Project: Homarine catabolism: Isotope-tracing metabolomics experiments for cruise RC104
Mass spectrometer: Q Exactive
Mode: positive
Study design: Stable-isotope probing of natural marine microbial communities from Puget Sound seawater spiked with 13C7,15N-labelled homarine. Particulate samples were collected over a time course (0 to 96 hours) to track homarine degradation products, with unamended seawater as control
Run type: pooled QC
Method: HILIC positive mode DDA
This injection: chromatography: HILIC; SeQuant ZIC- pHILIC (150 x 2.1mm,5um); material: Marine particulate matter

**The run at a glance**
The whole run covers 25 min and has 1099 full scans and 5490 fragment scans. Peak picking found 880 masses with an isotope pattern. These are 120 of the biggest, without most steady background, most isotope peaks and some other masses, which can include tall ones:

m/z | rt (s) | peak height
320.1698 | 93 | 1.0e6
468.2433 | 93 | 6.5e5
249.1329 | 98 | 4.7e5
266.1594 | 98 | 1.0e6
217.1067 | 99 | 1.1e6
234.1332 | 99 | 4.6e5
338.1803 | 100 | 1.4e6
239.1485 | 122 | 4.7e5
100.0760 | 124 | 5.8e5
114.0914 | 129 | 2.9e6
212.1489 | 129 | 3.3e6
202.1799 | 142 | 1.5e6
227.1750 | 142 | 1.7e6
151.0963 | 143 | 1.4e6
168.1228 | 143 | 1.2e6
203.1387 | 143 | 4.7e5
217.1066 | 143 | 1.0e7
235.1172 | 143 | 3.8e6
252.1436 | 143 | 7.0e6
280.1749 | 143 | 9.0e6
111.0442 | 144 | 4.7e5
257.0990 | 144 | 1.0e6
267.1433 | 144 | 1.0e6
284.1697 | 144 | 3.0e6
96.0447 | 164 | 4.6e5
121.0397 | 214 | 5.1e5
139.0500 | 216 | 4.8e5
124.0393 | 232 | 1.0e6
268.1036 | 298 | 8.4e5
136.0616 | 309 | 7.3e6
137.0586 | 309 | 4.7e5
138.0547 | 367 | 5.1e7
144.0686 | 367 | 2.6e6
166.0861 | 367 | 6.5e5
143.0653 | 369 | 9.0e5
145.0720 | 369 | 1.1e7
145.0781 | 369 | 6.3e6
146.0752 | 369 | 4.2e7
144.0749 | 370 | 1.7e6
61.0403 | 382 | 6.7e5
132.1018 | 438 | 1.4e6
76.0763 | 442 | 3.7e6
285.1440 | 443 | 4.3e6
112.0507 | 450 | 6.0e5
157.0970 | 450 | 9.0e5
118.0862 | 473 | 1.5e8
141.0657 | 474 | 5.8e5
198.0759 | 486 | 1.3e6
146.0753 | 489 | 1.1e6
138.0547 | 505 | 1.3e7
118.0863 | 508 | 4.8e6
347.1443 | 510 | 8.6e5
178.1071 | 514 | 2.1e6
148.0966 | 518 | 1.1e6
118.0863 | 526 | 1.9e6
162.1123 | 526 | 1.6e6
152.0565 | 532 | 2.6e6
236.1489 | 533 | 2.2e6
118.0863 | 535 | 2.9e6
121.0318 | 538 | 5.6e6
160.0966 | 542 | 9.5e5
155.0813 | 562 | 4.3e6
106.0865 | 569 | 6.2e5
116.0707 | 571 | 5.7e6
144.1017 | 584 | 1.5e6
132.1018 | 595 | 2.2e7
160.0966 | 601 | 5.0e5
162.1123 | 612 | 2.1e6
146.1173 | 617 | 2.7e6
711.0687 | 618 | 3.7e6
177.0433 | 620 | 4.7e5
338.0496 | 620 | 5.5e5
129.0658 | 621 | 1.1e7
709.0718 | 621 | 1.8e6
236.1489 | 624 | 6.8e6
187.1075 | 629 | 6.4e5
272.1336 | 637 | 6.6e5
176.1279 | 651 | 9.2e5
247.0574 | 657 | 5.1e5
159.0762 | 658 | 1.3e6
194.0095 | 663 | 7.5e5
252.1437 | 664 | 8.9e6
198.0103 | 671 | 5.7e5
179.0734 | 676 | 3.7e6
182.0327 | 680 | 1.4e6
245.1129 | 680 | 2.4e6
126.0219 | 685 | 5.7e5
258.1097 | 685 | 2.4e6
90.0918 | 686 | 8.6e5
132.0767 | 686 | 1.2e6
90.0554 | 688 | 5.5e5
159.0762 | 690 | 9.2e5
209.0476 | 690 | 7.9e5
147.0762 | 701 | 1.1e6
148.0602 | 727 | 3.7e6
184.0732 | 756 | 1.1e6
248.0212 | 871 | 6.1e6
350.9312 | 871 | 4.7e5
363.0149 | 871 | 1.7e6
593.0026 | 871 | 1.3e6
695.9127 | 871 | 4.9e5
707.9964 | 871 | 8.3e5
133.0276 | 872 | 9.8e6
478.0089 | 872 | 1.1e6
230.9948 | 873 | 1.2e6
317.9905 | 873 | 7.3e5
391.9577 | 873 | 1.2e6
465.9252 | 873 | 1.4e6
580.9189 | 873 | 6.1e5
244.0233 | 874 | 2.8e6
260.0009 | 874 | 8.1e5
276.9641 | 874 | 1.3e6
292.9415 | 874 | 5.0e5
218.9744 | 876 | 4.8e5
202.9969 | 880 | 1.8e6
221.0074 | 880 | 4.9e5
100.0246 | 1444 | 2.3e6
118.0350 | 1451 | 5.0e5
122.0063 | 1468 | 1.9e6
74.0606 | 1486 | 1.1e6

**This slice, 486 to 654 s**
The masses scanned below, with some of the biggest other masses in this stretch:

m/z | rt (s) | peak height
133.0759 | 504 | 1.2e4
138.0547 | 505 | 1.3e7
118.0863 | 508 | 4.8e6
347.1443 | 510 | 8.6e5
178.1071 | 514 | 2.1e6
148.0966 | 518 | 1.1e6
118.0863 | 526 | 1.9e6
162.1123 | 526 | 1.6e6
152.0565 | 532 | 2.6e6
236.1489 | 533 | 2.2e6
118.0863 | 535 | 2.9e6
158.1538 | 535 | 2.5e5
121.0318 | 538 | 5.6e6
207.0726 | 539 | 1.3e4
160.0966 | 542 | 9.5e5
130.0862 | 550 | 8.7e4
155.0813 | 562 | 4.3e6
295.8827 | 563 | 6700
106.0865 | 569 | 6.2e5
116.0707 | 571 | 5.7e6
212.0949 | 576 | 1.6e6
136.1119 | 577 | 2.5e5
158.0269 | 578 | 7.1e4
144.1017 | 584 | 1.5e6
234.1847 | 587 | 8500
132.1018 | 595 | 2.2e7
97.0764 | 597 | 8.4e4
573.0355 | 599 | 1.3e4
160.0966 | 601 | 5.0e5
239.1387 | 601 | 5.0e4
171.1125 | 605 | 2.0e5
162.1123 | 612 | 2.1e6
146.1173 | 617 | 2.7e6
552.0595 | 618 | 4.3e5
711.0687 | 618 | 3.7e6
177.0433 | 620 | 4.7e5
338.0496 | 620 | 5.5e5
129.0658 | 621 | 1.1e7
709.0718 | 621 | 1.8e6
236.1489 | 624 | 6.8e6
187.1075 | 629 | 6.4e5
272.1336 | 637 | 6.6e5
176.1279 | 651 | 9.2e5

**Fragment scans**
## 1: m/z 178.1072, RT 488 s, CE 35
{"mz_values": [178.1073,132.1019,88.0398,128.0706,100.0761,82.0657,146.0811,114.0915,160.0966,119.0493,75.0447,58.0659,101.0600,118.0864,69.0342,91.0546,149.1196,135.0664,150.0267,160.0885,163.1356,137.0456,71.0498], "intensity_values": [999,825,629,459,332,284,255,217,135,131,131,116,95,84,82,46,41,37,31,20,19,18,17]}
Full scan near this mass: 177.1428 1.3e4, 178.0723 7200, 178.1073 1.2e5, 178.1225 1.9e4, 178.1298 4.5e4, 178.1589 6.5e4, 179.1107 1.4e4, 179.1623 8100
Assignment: Likely formula C7H15NO4 ([M+H]+, ion C7H16NO4+). (p = 0.99). Class: Carboxylic acids and derivatives.
Peak formulas, by exact mass:
- 58.0659 C3H8N+
- 69.0342 C4H5O+
- 75.0447 C3H7O2+
- 82.0657 C5H8N+
- 88.0398 C3H6NO2+
- 100.0761 C5H10NO+
- 101.0600 C5H9O2+
- 114.0915 C6H12NO+
- 118.0864 C5H12NO2+
- 128.0706 C6H10NO2+
- 132.1019 C6H14NO2+
- 135.0664 C5H11O4+
- 146.0811 C6H12NO3+
- 160.0966 C7H14NO3+
- 178.1073 precursor

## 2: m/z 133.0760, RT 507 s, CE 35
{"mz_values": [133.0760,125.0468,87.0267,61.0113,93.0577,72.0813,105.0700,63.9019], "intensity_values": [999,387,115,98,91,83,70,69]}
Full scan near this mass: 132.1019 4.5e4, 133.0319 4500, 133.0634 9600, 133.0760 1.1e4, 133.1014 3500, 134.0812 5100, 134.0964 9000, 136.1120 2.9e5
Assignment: Fragments with one fitting formula: 105.0700 C8H9+. Formula: undetermined. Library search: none. The spectrum may be mixed.

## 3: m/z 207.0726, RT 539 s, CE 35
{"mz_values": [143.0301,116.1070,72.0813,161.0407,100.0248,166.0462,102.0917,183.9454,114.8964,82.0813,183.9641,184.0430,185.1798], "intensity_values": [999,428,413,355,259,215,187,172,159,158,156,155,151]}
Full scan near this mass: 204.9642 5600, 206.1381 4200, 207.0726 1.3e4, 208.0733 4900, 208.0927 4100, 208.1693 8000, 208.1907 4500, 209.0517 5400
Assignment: Fragments with one fitting formula: 72.0813 C4H10N+. Formula: undetermined. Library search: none.

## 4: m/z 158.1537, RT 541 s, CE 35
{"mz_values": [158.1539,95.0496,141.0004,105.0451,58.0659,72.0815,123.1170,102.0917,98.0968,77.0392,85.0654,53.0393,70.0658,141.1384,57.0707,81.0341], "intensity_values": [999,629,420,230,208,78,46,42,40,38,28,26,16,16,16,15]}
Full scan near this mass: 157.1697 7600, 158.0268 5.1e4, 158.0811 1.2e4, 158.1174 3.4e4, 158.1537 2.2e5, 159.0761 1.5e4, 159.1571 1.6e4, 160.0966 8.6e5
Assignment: Ion formula probably C9H20NO+. This spectrum alone may not be enough to confirm it.

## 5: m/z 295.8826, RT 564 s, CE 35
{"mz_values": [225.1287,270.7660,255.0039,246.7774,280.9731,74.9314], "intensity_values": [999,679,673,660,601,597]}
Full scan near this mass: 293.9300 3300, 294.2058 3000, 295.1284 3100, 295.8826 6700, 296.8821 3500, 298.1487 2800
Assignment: Likely inorganic or metal-containing ion. (p = 0.65)

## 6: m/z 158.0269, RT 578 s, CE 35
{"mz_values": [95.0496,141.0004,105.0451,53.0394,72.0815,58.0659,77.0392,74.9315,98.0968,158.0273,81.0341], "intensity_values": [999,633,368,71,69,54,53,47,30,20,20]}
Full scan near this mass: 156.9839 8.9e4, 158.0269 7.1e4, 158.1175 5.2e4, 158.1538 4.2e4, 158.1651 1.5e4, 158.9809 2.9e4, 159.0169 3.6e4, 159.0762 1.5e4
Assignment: Ion formula C6H8NO2S+; adduct and structure open. (p = 1.00). Class: Benzene and substituted derivatives.
Peak formulas, by exact mass:
- 53.0394 C4H5+
- 58.0659 C3H8N+
- 77.0392 C6H5+
- 95.0496 C6H7O+
- 141.0004 C6H5O2S+
- 158.0273 precursor

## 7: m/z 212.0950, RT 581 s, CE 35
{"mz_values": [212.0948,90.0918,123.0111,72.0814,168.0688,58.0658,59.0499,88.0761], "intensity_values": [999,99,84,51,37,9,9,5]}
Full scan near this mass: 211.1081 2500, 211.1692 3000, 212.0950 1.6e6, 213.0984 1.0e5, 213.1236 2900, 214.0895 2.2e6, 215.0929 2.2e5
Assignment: Ion formula C7H18NO4S+; adduct and structure open. (p = 1.00). Class: Organic sulfonic acids and derivatives.
Peak formulas, by exact mass:
- 58.0658 C3H8N+
- 59.0499 C3H7O+
- 72.0814 C4H10N+
- 88.0761 C4H10NO+
- 90.0918 C4H12NO+
- 123.0111 C3H7O3S+
- 168.0688 C5H14NO3S+
- 212.0948 precursor

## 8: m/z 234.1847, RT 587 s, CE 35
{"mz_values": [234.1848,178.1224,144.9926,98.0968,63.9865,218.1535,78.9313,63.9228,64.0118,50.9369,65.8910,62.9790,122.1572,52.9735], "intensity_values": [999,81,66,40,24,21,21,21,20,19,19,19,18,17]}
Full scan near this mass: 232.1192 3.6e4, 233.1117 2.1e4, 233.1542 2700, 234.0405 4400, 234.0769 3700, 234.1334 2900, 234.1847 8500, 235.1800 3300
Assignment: Ion formula probably C15H24NO+. May be an in-source fragment. The spectrum may be mixed.

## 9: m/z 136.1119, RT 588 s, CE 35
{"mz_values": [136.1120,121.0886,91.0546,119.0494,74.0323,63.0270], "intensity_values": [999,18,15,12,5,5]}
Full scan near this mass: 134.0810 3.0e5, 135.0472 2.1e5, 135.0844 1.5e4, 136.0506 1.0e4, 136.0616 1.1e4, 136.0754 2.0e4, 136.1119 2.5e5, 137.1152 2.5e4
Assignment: Ion formula C9H14N+; adduct and structure open. (p = 1.00).
Peak formulas, by exact mass:
- 91.0546 C7H7+
- 121.0886 C8H11N+•
- 136.1120 precursor

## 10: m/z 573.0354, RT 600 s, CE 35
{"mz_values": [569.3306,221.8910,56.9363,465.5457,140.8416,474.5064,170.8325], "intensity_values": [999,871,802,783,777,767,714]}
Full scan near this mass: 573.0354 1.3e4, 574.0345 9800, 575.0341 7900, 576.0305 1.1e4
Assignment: Likely inorganic or metal-containing ion. (p = 0.65)

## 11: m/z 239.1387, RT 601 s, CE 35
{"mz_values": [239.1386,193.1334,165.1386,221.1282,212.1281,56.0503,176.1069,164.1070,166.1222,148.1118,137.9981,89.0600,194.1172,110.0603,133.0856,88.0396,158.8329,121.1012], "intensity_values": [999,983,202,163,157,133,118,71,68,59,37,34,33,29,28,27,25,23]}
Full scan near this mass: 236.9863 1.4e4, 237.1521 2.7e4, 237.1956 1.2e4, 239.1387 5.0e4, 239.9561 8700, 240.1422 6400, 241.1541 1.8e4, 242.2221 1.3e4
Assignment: Ion formula C12H19N2O3+; adduct and structure open. (p = 0.98). Class: Carboxylic acids and derivatives.
Peak formulas, by exact mass:
- 56.0503 C3H6N+
- 148.1118 C10H14N+
- 164.1070 C10H14NO+
- 165.1386 C10H17N2+
- 166.1222 C10H16NO+
- 176.1069 C11H14NO+
- 193.1334 C11H17N2O+
- 212.1281 C11H18NO3+
- 221.1282 C12H17N2O2+
- 239.1386 precursor
Candidates for C12H18N2O3 [M+H]+, with the chance of each:
- O=C(O)C1C2CNCC(C2)C2CCCC(=O)N21 (0.04)
- 2-amino-6-(2-formyl-5-methylpyrrol-1-yl)hexanoic acid, Cc1ccc(C=O)n1CCCCC(N)C(=O)O (in silico) (0.04)
- O=C(O)C1CC2(CN1)CC1(CCCC1)NC2=O (0.03)
- other (0.89)

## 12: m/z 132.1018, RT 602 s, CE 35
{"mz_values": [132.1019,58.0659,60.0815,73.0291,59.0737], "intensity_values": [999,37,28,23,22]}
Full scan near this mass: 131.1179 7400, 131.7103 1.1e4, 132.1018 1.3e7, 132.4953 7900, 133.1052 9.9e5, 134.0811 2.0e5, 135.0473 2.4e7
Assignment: Likely Beta-alanine betaine, C[N+](C)(C)CCC(=O)[O-] or a close isomer (C6H13NO2, [M+H]+). (p = 0.76). Class: Organonitrogen compounds.
Peak formulas, by exact mass:
- 58.0659 C3H8N+ dimethyliminium
- 60.0815 C3H10N+ protonated trimethylamine
- 73.0291 C3H5O2+
- 132.1019 precursor

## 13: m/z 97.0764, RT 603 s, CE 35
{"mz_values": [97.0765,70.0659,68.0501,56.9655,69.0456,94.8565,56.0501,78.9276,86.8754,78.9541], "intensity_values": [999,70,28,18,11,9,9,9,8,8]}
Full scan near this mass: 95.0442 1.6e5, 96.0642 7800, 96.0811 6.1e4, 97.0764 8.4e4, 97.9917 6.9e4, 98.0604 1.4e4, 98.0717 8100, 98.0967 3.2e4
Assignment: Ion formula probably C5H9N2+. (p = 0.81).
Peak formulas, by exact mass:
- 56.0501 C3H6N+
- 68.0501 C4H6N+
- 69.0456 C3H5N2+
- 70.0659 C4H8N+
- 97.0765 precursor

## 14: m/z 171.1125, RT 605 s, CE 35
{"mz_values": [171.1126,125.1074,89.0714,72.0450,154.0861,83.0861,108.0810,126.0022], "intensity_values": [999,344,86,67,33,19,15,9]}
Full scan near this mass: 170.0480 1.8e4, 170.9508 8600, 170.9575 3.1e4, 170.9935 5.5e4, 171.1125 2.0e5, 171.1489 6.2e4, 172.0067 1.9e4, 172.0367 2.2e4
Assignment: Likely formula C8H14N2O2 ([M+H]+, ion C8H15N2O2+). (p = 0.85). Class: Carboxylic acids and derivatives.
Peak formulas, by exact mass:
- 72.0450 C3H6NO+
- 83.0861 C6H11+
- 89.0714 C3H9N2O+
- 108.0810 C7H10N+
- 125.1074 C7H13N2+
- 154.0861 C8H12NO2+
- 171.1126 precursor

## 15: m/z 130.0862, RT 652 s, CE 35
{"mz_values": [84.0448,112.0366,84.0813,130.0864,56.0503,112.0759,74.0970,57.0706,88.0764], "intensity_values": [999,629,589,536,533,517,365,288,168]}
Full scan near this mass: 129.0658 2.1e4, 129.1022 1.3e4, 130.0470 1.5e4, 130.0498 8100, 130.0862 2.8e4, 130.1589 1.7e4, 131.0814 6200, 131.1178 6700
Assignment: Likely formula C6H11NO2 ([M+H]+, ion C6H12NO2+). (p = 0.82) The spectrum may be mixed.
Peak formulas, by exact mass:
- 56.0503 C3H6N+
- 57.0706 C4H9+
- 74.0970 C4H12N+
- 84.0448 C4H6NO+
- 84.0813 C5H10N+
- 88.0764 C4H10NO+
- 112.0759 C6H10NO+
- 130.0864 precursor

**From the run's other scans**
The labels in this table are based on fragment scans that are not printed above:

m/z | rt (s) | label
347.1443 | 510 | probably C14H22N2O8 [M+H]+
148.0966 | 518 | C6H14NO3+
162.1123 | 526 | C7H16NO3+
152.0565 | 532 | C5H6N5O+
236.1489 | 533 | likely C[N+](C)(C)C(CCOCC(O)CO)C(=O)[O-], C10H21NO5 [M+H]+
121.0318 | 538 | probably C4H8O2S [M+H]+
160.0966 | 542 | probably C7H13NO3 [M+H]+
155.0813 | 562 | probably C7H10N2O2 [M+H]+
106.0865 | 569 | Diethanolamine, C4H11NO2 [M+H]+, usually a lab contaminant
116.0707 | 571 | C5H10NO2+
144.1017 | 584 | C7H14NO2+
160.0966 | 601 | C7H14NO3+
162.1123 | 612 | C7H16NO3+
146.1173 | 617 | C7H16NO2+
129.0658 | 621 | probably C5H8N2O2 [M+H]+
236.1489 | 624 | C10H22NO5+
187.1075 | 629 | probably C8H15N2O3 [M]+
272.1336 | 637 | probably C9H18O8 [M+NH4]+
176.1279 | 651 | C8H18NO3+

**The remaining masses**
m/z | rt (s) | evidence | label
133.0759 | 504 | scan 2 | unlabelled
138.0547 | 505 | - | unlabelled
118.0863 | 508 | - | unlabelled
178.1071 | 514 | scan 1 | probably C7H15NO4 [M+H]+
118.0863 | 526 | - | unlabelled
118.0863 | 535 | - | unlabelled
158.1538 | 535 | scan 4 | tentatively C9H20NO+
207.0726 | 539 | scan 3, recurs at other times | unlabelled (perhaps background, or a peak's tail)
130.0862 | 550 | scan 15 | probably C6H11NO2 [M+H]+ (the spectrum may be mixed)
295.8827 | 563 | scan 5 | probably an inorganic or metal-containing ion
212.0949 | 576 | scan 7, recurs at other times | C7H18NO4S+ (perhaps background, or a peak's tail)
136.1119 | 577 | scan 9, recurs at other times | C9H14N+ (perhaps background, or a peak's tail)
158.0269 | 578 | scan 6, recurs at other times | C6H8NO2S+ (perhaps background, or a peak's tail)
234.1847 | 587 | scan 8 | tentatively C15H24NO+ (the spectrum may be mixed)
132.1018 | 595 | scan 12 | likely Beta-alanine betaine or an isomer, C6H13NO2 [M+H]+
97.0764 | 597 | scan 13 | tentatively C5H9N2+
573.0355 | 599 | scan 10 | probably an inorganic or metal-containing ion
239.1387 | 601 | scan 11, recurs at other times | C12H19N2O3+ (perhaps background, or a peak's tail)
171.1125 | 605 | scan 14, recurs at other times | probably C8H14N2O2 [M+H]+ (perhaps background, or a peak's tail)
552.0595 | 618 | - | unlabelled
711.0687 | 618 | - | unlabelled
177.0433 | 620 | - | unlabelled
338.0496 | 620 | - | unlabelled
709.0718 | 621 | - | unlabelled